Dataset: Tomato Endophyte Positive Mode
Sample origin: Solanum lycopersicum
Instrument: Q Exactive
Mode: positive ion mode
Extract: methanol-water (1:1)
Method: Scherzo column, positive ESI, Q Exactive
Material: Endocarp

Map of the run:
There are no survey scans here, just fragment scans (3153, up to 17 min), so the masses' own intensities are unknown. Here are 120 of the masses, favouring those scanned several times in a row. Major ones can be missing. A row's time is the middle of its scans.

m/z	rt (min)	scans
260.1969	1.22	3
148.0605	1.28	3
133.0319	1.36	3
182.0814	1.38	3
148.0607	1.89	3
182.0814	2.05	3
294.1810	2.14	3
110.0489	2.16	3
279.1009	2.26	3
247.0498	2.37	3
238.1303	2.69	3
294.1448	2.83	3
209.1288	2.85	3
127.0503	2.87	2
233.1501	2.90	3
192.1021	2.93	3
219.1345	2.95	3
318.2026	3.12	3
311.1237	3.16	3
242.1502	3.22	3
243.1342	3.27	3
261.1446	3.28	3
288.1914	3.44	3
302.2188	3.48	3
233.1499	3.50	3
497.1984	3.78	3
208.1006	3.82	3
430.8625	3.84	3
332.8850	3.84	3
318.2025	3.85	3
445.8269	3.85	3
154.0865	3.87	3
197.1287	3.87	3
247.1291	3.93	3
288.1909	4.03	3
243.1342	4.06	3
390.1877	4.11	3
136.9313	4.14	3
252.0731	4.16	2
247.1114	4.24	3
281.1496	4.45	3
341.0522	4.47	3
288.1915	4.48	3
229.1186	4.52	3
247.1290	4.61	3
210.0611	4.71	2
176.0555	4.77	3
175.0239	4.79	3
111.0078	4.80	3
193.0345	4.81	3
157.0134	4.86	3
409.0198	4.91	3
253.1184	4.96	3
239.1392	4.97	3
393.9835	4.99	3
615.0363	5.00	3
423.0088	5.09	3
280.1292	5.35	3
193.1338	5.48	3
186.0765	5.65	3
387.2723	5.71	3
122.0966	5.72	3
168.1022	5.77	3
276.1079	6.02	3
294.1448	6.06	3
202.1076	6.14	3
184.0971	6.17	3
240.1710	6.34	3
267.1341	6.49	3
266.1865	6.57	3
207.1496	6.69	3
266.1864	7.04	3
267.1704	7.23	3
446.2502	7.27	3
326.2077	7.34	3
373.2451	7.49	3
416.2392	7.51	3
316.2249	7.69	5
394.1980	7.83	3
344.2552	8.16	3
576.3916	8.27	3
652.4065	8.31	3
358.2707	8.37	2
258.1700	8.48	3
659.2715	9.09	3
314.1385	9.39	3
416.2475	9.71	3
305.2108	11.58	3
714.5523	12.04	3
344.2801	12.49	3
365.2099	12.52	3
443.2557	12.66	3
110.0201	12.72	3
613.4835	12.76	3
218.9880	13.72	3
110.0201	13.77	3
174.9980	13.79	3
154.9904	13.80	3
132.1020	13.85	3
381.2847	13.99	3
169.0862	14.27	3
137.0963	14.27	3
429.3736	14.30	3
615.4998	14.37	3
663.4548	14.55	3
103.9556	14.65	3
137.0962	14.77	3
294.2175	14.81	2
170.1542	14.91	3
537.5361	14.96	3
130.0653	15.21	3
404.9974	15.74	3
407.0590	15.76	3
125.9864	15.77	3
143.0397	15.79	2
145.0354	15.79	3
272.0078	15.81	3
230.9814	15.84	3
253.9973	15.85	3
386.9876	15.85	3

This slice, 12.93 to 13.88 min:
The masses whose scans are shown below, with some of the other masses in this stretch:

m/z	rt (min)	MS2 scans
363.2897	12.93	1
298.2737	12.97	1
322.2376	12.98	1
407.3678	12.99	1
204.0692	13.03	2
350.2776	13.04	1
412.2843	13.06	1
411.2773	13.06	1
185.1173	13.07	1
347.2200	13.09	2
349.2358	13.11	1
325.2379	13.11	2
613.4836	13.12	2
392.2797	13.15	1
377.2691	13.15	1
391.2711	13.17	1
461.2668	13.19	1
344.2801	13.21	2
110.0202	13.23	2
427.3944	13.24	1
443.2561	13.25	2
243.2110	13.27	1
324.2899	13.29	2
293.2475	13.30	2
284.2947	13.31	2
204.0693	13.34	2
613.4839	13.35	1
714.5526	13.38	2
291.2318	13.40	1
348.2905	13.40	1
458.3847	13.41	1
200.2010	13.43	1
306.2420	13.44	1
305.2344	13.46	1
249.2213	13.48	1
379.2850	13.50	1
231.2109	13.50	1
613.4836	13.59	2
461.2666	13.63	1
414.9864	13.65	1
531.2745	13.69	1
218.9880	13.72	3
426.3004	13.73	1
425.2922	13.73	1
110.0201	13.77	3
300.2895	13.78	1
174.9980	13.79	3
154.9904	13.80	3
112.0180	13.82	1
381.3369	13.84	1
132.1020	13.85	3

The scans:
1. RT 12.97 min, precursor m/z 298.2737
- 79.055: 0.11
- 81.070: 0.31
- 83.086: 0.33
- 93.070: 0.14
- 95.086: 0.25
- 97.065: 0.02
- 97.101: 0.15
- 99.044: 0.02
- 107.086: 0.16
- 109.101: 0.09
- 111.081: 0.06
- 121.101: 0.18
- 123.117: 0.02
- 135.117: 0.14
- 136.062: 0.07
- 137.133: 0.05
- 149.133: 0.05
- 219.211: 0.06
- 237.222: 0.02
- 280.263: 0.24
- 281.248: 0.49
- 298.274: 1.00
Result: Tentatively the lipid NAE 16:1 (C18H35NO2, [M+H]+).
Annotated peaks: m/z 298.274 precursor; m/z 281.248 C18H33O2+ (NH3 lost); m/z 280.263 C18H34NO+ (H2O lost); m/z 237.222 C16H29O+ (C2H7NO lost); m/z 219.211 C16H27+; m/z 149.133 C11H17+; m/z 137.133 C10H17+; m/z 135.117 C10H15+; m/z 123.117 C9H15+; m/z 121.101 C9H13+; m/z 111.081 C7H11O+; m/z 109.101 C8H13+; m/z 107.086 C8H11+; m/z 99.044 C5H7O2+; m/z 97.101 C7H13+; m/z 97.065 C6H9O+; m/z 95.086 C7H11+; m/z 93.070 C7H9+; m/z 83.086 C6H11+; m/z 81.070 C6H9+; m/z 79.055 C6H7+

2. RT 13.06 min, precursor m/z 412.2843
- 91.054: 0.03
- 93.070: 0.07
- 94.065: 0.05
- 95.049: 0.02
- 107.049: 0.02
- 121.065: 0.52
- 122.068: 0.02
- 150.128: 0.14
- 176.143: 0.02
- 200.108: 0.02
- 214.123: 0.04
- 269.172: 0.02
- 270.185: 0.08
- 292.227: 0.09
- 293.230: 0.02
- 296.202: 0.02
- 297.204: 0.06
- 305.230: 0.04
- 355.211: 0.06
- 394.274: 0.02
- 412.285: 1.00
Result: Ion C26H38NO3+, likely [M+H]+ of C26H37NO3; structure open.
Annotated peaks: m/z 412.285 precursor; m/z 394.274 C26H36NO2+ (H2O lost); m/z 292.227 C18H30NO2+; m/z 270.185 C18H24NO+; m/z 214.123 C14H16NO+; m/z 150.128 C10H16N+; m/z 121.065 C8H9O+; m/z 107.049 C7H7O+; m/z 95.049 C6H7O+; m/z 94.065 C6H8N+; m/z 93.070 C7H9+; m/z 91.054 C7H7+

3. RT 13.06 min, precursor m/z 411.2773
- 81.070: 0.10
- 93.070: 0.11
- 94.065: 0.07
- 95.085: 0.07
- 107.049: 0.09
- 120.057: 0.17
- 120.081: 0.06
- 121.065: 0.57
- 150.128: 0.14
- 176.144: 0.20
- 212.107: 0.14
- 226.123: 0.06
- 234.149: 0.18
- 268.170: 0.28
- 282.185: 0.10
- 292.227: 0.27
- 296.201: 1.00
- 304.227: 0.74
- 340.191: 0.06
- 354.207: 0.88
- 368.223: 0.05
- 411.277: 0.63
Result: By mass alone: 150.128 C10H16N+, 121.065 C8H9O+, 120.081 C8H10N+, 107.049 C7H7O+, 95.085 C7H11+, 94.065 C6H8N+, 93.070 C7H9+, 81.070 C6H9+.

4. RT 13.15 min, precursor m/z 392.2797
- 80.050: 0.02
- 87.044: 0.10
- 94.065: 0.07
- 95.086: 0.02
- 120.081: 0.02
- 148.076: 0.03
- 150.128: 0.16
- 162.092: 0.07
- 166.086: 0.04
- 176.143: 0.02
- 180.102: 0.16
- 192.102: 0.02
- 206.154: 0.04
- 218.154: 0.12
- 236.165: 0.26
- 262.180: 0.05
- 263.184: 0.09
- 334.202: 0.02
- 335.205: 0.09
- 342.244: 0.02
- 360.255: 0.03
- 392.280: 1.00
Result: Best ion formula, uncertain: C23H38NO4+.
Annotated peaks: m/z 392.280 precursor; m/z 360.255 C22H34NO3+ (CH4O lost); m/z 342.244 C22H32NO2+; m/z 334.202 C19H28NO4+ (C4H10 lost); m/z 262.180 C16H24NO2+; m/z 236.165 C14H22NO2+; m/z 218.154 C14H20NO+; m/z 206.154 C13H20NO+; m/z 192.102 C11H14NO2+; m/z 180.102 C10H14NO2+; m/z 176.143 C12H18N+; m/z 166.086 C9H12NO2+; m/z 162.092 C10H12NO+; m/z 150.128 C10H16N+; m/z 148.076 C9H10NO+; m/z 120.081 C8H10N+; m/z 95.086 C7H11+; m/z 94.065 C6H8N+; m/z 87.044 C4H7O2+; m/z 80.050 C5H6N+

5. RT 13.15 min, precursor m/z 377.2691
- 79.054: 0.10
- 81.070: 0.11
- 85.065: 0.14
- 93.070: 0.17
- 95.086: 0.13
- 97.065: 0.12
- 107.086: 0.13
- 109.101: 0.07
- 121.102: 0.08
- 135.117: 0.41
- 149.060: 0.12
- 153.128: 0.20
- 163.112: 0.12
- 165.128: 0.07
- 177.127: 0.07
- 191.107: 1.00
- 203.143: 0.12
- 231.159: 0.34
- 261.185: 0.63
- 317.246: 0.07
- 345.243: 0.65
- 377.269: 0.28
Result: Ion formula C23H37O4+; adduct and structure open.
Annotated peaks: m/z 377.269 precursor; m/z 345.243 C22H33O3+ (CH4O lost); m/z 261.185 C17H25O2+; m/z 231.159 C12H23O4+; m/z 203.143 C14H19O+; m/z 191.107 C12H15O2+; m/z 177.127 C12H17O+; m/z 165.128 C11H17O+; m/z 163.112 C11H15O+; m/z 153.128 C10H17O+; m/z 149.060 C9H9O2+; m/z 135.117 C10H15+; m/z 121.102 C9H13+; m/z 109.101 C8H13+; m/z 107.086 C8H11+; m/z 97.065 C6H9O+; m/z 95.086 C7H11+; m/z 93.070 C7H9+; m/z 85.065 C5H9O+; m/z 81.070 C6H9+; m/z 79.054 C6H7+

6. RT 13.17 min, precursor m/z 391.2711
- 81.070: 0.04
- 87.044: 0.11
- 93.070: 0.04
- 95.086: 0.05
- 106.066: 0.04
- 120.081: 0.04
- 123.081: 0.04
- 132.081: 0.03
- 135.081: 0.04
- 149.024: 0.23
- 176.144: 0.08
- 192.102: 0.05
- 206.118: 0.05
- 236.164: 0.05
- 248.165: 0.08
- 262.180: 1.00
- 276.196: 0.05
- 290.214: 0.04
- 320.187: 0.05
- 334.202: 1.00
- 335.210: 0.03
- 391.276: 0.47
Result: By mass alone: 87.044 C4H7O2+. Tentative formulas, best first: C21H35N4O3+ 0.47.

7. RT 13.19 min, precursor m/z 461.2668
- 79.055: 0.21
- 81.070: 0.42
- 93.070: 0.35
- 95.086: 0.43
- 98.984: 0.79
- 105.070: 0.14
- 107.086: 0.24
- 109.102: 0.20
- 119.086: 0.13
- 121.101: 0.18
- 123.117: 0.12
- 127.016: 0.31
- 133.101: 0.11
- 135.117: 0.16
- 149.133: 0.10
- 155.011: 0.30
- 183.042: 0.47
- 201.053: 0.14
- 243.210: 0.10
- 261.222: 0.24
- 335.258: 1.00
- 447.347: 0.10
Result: Ion C23H42O7P+, likely [M+H]+ of C23H41O7P; structure open.
Ranked candidates for C23H41O7P [M+H]+: CCC=CCC=CCC=CCCCCCCCC(=O)OCC(O)COP(=O)(O)OCC: 43%; CCC=CCC=CCC=CCCCCCCCC(=O)OC(CO)COP(=O)(O)OCC (in silico): 4%; other: 53%
Annotated peaks: m/z 335.258 C21H35O3+; m/z 261.222 C18H29O+; m/z 201.053 C5H14O6P+; m/z 183.042 C5H12O5P+; m/z 155.011 C3H8O5P+; m/z 149.133 C11H17+; m/z 135.117 C10H15+; m/z 133.101 C10H13+; m/z 127.016 C2H8O4P+; m/z 123.117 C9H15+; m/z 121.101 C9H13+; m/z 119.086 C9H11+; m/z 109.102 C8H13+; m/z 107.086 C8H11+; m/z 105.070 C8H9+; m/z 98.984 H4O4P+; m/z 95.086 C7H11+; m/z 93.070 C7H9+; m/z 81.070 C6H9+; m/z 79.055 C6H7+

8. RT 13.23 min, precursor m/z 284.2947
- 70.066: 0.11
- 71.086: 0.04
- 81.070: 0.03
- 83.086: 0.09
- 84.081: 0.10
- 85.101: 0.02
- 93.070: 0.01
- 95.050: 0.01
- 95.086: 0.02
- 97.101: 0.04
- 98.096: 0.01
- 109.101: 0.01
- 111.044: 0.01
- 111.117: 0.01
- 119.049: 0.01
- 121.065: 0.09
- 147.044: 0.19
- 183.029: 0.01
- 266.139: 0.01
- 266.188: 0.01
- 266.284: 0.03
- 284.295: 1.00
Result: Ion C18H38NO+, likely [M+H]+ of C18H37NO; structure open.
Annotated peaks: m/z 284.295 precursor; m/z 266.284 C18H36N+ (H2O lost); m/z 109.101 C8H13+; m/z 98.096 C6H12N+; m/z 97.101 C7H13+; m/z 95.086 C7H11+; m/z 93.070 C7H9+; m/z 85.101 C6H13+; m/z 84.081 C5H10N+; m/z 83.086 C6H11+; m/z 81.070 C6H9+; m/z 71.086 C5H11+; m/z 70.066 C4H8N+

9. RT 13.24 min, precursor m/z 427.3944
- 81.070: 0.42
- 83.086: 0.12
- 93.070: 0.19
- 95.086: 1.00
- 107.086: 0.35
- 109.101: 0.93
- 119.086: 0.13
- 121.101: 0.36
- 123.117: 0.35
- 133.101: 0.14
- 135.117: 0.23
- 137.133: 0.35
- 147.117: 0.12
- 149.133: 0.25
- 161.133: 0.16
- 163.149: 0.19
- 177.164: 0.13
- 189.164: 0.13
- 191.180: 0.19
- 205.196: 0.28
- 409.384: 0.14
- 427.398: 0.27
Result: Ion C30H51O+, likely [M+H]+ of C30H50O; structure open.
Ranked candidates for C30H50O [M+H]+: Friedelin, CC1C(=O)CCC2C1(C)CCC1C2(C)CCC2(C)C3CC(C)(C)CCC3(C)CCC12C: 34%; Germanicol, CC1(C)C=C2C3CCC4C5(C)CCC(O)C(C)(C)C5CCC4(C)C3(C)CCC2(C)CC1: 8%; CC1C(=O)CCC2C1(C)CCC1(C)C3(C)CCC4(C)CCC(C)(C)CC4C3CCC21C: 5%; CC1CC(C)(C)CC2C1CCC1(C)C3CCC4(C)C(C)C(=O)CCC4C3(C)CCC21C: 3%; other: 50%
Annotated peaks: m/z 427.398 precursor; m/z 409.384 C30H49+ (H2O lost); m/z 205.196 C15H25+; m/z 191.180 C14H23+; m/z 189.164 C14H21+; m/z 177.164 C13H21+; m/z 163.149 C12H19+; m/z 161.133 C12H17+; m/z 149.133 C11H17+; m/z 147.117 C11H15+; m/z 137.133 C10H17+; m/z 135.117 C10H15+; m/z 133.101 C10H13+; m/z 123.117 C9H15+; m/z 121.101 C9H13+; m/z 119.086 C9H11+; m/z 109.101 C8H13+; m/z 107.086 C8H11+; m/z 95.086 C7H11+; m/z 93.070 C7H9+; m/z 83.086 C6H11+; m/z 81.070 C6H9+

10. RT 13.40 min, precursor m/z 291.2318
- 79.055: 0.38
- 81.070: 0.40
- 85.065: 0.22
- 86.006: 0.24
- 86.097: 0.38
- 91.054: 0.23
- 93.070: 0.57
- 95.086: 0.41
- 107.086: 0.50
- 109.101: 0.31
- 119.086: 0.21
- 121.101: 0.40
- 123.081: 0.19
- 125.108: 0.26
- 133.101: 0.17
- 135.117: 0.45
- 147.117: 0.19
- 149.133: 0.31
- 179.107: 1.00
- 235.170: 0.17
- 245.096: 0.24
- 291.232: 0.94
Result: Neutral losses: C4H8 to 235.170. By mass alone: 149.133 C11H17+, 147.117 C11H15+, 135.117 C10H15+, 133.101 C10H13+, 123.081 C8H11O+, 121.101 C9H13+, 119.086 C9H11+, 109.101 C8H13+, 107.086 C8H11+, 95.086 C7H11+, 93.070 C7H9+, 91.054 C7H7+, 86.097 C5H12N+, 85.065 C5H9O+, 81.070 C6H9+, 79.055 C6H7+.

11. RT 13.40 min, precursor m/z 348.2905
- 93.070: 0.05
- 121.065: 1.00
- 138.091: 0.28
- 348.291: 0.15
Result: Level 2: C22H37NO2 | [M+H]+ | CCCCCCCCCCCCCC(=O)NCCc1ccc(O)cc1 Branching and double-bond position are not determined by this spectrum.
Annotated peaks: m/z 348.291 precursor; m/z 138.091 C8H12NO+; m/z 121.065 C8H9O+; m/z 93.070 C7H9+

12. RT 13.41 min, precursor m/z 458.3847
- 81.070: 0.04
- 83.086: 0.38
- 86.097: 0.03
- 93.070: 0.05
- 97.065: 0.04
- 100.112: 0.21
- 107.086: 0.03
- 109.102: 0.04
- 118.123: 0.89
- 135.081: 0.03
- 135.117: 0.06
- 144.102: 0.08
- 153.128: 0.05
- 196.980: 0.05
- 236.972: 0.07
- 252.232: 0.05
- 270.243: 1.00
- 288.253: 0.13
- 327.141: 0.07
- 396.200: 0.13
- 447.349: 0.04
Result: Ion C26H52NO5+, likely [M+H]+ of C26H51NO5; structure open. Class: Fatty Acyls.
Annotated peaks: m/z 288.253 C16H34NO3+; m/z 270.243 C16H32NO2+; m/z 252.232 C16H30NO+; m/z 153.128 C10H17O+; m/z 144.102 C7H14NO2+; m/z 135.117 C10H15+; m/z 118.123 C6H16NO+; m/z 100.112 C6H14N+; m/z 93.070 C7H9+; m/z 83.086 C6H11+

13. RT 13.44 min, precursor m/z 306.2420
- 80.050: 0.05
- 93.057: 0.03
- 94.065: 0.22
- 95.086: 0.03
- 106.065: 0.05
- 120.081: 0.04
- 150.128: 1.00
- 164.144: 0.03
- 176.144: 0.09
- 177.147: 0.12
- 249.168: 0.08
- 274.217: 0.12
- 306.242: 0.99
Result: Best ion formula, uncertain: C19H32NO2+.
Annotated peaks: m/z 306.242 precursor; m/z 274.217 C18H28NO+ (CH4O lost); m/z 176.144 C12H18N+; m/z 150.128 C10H16N+; m/z 120.081 C8H10N+; m/z 106.065 C7H8N+; m/z 94.065 C6H8N+; m/z 80.050 C5H6N+

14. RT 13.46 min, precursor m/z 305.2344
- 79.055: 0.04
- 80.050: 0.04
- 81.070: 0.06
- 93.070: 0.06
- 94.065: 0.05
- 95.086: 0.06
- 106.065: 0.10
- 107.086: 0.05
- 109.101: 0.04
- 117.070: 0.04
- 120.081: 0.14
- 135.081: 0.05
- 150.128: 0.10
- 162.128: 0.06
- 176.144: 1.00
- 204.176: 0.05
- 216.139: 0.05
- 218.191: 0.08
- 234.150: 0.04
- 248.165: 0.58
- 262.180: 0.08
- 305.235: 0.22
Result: By mass alone: 162.128 C11H16N+, 150.128 C10H16N+, 120.081 C8H10N+, 106.065 C7H8N+, 95.086 C7H11+, 93.070 C7H9+, 81.070 C6H9+. Tentative formulas, best first: C17H29N4O+ 0.26.

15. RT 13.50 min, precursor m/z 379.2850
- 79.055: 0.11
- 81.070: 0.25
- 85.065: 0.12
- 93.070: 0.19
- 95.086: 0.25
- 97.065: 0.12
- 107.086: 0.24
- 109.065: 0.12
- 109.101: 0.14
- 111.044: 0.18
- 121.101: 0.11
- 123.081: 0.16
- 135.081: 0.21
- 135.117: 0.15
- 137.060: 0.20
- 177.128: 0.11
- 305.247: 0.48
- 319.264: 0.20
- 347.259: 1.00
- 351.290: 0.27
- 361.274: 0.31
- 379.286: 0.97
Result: Ion formula C23H39O4+; adduct and structure open.
Annotated peaks: m/z 379.286 precursor; m/z 361.274 C23H37O3+ (H2O lost); m/z 351.290 C22H39O3+ (CO lost); m/z 347.259 C22H35O3+ (CH4O lost); m/z 319.264 C21H35O2+ (C2H4O2 lost); m/z 305.247 C20H33O2+ (C3H6O2 lost); m/z 177.128 C12H17O+; m/z 137.060 C8H9O2+; m/z 135.117 C10H15+; m/z 135.081 C9H11O+; m/z 123.081 C8H11O+; m/z 121.101 C9H13+; m/z 111.044 C6H7O2+; m/z 109.101 C8H13+; m/z 109.065 C7H9O+; m/z 107.086 C8H11+; m/z 97.065 C6H9O+; m/z 95.086 C7H11+; m/z 93.070 C7H9+; m/z 85.065 C5H9O+; m/z 81.070 C6H9+; m/z 79.055 C6H7+

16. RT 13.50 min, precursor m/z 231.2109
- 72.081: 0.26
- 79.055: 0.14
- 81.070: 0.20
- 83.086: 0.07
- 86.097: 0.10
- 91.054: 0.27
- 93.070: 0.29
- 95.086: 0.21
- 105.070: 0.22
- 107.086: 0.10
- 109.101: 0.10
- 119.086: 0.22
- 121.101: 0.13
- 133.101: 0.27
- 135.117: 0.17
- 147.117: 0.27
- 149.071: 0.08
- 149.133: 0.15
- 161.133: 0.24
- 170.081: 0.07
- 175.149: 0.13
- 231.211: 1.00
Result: Neutral losses: C4H8 to 175.149. By mass alone: 161.133 C12H17+, 149.133 C11H17+, 147.117 C11H15+, 135.117 C10H15+, 133.101 C10H13+, 121.101 C9H13+, 119.086 C9H11+, 109.101 C8H13+, 107.086 C8H11+, 105.070 C8H9+, 95.086 C7H11+, 93.070 C7H9+, 91.054 C7H7+, 83.086 C6H11+, 81.070 C6H9+, 79.055 C6H7+.

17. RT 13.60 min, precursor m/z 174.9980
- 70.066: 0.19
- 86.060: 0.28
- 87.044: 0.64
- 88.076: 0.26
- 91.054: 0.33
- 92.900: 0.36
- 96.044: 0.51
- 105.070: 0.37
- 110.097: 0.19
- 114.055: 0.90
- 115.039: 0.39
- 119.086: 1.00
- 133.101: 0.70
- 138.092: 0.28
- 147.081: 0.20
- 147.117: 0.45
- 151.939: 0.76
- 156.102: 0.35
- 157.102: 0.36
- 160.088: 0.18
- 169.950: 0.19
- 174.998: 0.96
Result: Unassigned.

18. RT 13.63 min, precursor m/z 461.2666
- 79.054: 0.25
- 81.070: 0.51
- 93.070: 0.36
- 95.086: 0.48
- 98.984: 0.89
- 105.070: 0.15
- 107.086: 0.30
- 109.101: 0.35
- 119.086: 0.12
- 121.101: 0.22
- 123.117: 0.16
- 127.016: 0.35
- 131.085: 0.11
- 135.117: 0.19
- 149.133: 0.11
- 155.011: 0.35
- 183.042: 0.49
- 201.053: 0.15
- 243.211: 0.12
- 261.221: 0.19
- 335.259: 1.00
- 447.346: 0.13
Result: Ion C23H42O7P+, likely [M+H]+ of C23H41O7P; structure open. Class: Glycerophospholipids.
Ranked candidates for C23H41O7P [M+H]+: CCC=CCC=CCC=CCCCCCCCC(=O)OCC(O)COP(=O)(O)OCC: 43%; CCC=CCC=CCC=CCCCCCCCC(=O)OC(CO)COP(=O)(O)OCC (in silico): 4%; other: 53%
Annotated peaks: m/z 335.259 C21H35O3+; m/z 261.221 C18H29O+; m/z 243.211 C18H27+; m/z 201.053 C5H14O6P+; m/z 183.042 C5H12O5P+; m/z 155.011 C3H8O5P+; m/z 149.133 C11H17+; m/z 135.117 C10H15+; m/z 131.085 C10H11+; m/z 127.016 C2H8O4P+; m/z 123.117 C9H15+; m/z 121.101 C9H13+; m/z 119.086 C9H11+; m/z 109.101 C8H13+; m/z 107.086 C8H11+; m/z 105.070 C8H9+; m/z 98.984 H4O4P+; m/z 95.086 C7H11+; m/z 93.070 C7H9+; m/z 81.070 C6H9+; m/z 79.054 C6H7+

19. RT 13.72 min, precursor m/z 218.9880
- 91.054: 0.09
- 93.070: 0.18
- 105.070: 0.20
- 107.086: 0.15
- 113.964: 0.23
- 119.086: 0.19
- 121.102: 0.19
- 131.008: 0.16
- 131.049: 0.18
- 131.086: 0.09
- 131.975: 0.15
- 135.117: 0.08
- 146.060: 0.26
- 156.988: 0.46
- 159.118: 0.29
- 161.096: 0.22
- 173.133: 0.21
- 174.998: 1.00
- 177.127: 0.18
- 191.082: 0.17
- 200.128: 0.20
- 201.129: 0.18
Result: Neutral losses: CO2 to 174.998.

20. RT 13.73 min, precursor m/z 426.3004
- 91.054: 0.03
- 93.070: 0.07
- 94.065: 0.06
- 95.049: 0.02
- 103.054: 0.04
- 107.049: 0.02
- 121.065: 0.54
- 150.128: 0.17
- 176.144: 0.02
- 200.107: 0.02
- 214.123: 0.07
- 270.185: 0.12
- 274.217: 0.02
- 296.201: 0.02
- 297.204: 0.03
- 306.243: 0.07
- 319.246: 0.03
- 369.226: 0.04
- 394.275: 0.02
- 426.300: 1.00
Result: Best ion formula, uncertain: C27H40NO3+.
Annotated peaks: m/z 426.300 precursor; m/z 306.243 C19H32NO2+; m/z 296.201 C20H26NO+; m/z 274.217 C18H28NO+; m/z 270.185 C18H24NO+; m/z 214.123 C14H16NO+; m/z 176.144 C12H18N+; m/z 150.128 C10H16N+; m/z 121.065 C8H9O+; m/z 103.054 C8H7+; m/z 94.065 C6H8N+; m/z 93.070 C7H9+; m/z 91.054 C7H7+

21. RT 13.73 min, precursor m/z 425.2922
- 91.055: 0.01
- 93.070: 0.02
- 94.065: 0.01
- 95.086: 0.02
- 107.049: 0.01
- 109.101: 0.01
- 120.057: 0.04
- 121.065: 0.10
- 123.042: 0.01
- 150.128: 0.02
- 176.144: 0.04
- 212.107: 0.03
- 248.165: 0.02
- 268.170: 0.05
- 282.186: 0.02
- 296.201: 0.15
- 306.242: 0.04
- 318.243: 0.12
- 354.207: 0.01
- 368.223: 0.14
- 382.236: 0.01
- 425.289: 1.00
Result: By mass alone: 150.128 C10H16N+, 121.065 C8H9O+, 109.101 C8H13+, 107.049 C7H7O+, 95.086 C7H11+, 94.065 C6H8N+, 93.070 C7H9+, 91.055 C7H7+. Tentative formulas, best first: C25H37N4O2+ 0.14.

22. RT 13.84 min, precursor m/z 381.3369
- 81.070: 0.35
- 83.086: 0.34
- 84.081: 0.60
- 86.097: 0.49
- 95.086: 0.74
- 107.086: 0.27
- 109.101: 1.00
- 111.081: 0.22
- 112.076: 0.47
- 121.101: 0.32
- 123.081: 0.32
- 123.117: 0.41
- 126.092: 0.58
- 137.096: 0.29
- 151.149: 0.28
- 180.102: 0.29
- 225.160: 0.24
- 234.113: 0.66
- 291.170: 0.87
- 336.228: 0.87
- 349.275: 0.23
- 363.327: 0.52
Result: Neutral losses: H2O to 363.327. By mass alone: 151.149 C11H19+, 137.096 C9H13O+, 126.092 C7H12NO+, 123.117 C9H15+, 123.081 C8H11O+, 121.101 C9H13+, 112.076 C6H10NO+, 111.081 C7H11O+, 109.101 C8H13+, 107.086 C8H11+, 95.086 C7H11+, 86.097 C5H12N+, 84.081 C5H10N+, 83.086 C6H11+, 81.070 C6H9+.

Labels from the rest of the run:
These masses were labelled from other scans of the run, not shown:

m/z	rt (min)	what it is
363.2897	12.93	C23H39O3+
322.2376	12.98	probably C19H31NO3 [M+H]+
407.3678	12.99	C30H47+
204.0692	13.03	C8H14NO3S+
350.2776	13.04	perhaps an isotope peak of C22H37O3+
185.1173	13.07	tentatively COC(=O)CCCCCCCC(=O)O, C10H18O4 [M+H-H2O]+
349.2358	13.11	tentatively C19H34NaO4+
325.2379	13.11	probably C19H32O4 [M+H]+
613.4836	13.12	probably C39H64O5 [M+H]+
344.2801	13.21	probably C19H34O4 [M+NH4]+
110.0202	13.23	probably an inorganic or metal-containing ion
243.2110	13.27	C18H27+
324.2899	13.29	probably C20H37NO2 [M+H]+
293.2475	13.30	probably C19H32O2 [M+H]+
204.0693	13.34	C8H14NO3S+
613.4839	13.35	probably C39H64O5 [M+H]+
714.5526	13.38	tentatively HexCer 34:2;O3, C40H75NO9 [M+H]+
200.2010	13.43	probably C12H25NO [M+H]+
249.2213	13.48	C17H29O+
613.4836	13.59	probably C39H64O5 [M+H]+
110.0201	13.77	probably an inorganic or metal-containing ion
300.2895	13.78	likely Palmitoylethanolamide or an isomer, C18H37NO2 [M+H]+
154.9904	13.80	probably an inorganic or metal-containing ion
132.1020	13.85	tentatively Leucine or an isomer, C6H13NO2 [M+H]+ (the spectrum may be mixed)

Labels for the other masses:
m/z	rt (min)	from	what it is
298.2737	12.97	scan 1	tentatively NAE 16:1, C18H35NO2 [M+H]+
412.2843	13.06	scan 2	probably C26H37NO3 [M+H]+
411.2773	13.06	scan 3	not assigned
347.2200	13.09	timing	probably [M+Na]+ of the molecule that gives 325.2379 (C19H32O4)
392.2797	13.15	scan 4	tentatively C23H38NO4+
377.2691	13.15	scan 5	C23H37O4+
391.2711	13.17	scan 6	not assigned
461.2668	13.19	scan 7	probably C23H41O7P [M+H]+
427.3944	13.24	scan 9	probably C30H50O [M+H]+
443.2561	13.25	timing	probably [M+H-H2O]+ of the molecule that gives 461.2668 (C23H41O7P)
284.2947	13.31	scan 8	probably C18H37NO [M+H]+
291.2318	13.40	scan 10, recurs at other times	not assigned (perhaps background, or a peak's tail)
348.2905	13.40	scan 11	putatively CCCCCCCCCCCCCC(=O)NCCc1ccc(O)cc1 or an isomer, C22H37NO2 [M+H]+
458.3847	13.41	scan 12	probably C26H51NO5 [M+H]+
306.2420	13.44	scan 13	tentatively C19H32NO2+
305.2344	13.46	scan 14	not assigned
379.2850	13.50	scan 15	C23H39O4+
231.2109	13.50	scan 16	not assigned
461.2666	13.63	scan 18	probably C23H41O7P [M+H]+
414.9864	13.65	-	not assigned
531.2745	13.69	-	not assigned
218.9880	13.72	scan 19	not assigned
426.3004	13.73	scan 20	tentatively C27H40NO3+
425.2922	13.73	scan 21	not assigned
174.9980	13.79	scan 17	not assigned
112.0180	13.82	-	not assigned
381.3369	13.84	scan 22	not assigned

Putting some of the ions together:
- At 13.11 min, 2 masses probably come from one molecule, C19H32O4: 325.2379 [M+H]+ and 347.2200 [M+Na]+.
- At 13.19 min, 2 masses probably come from one molecule, C23H41O7P: 461.2668 [M+H]+ and 443.2561 [M+H-H2O]+.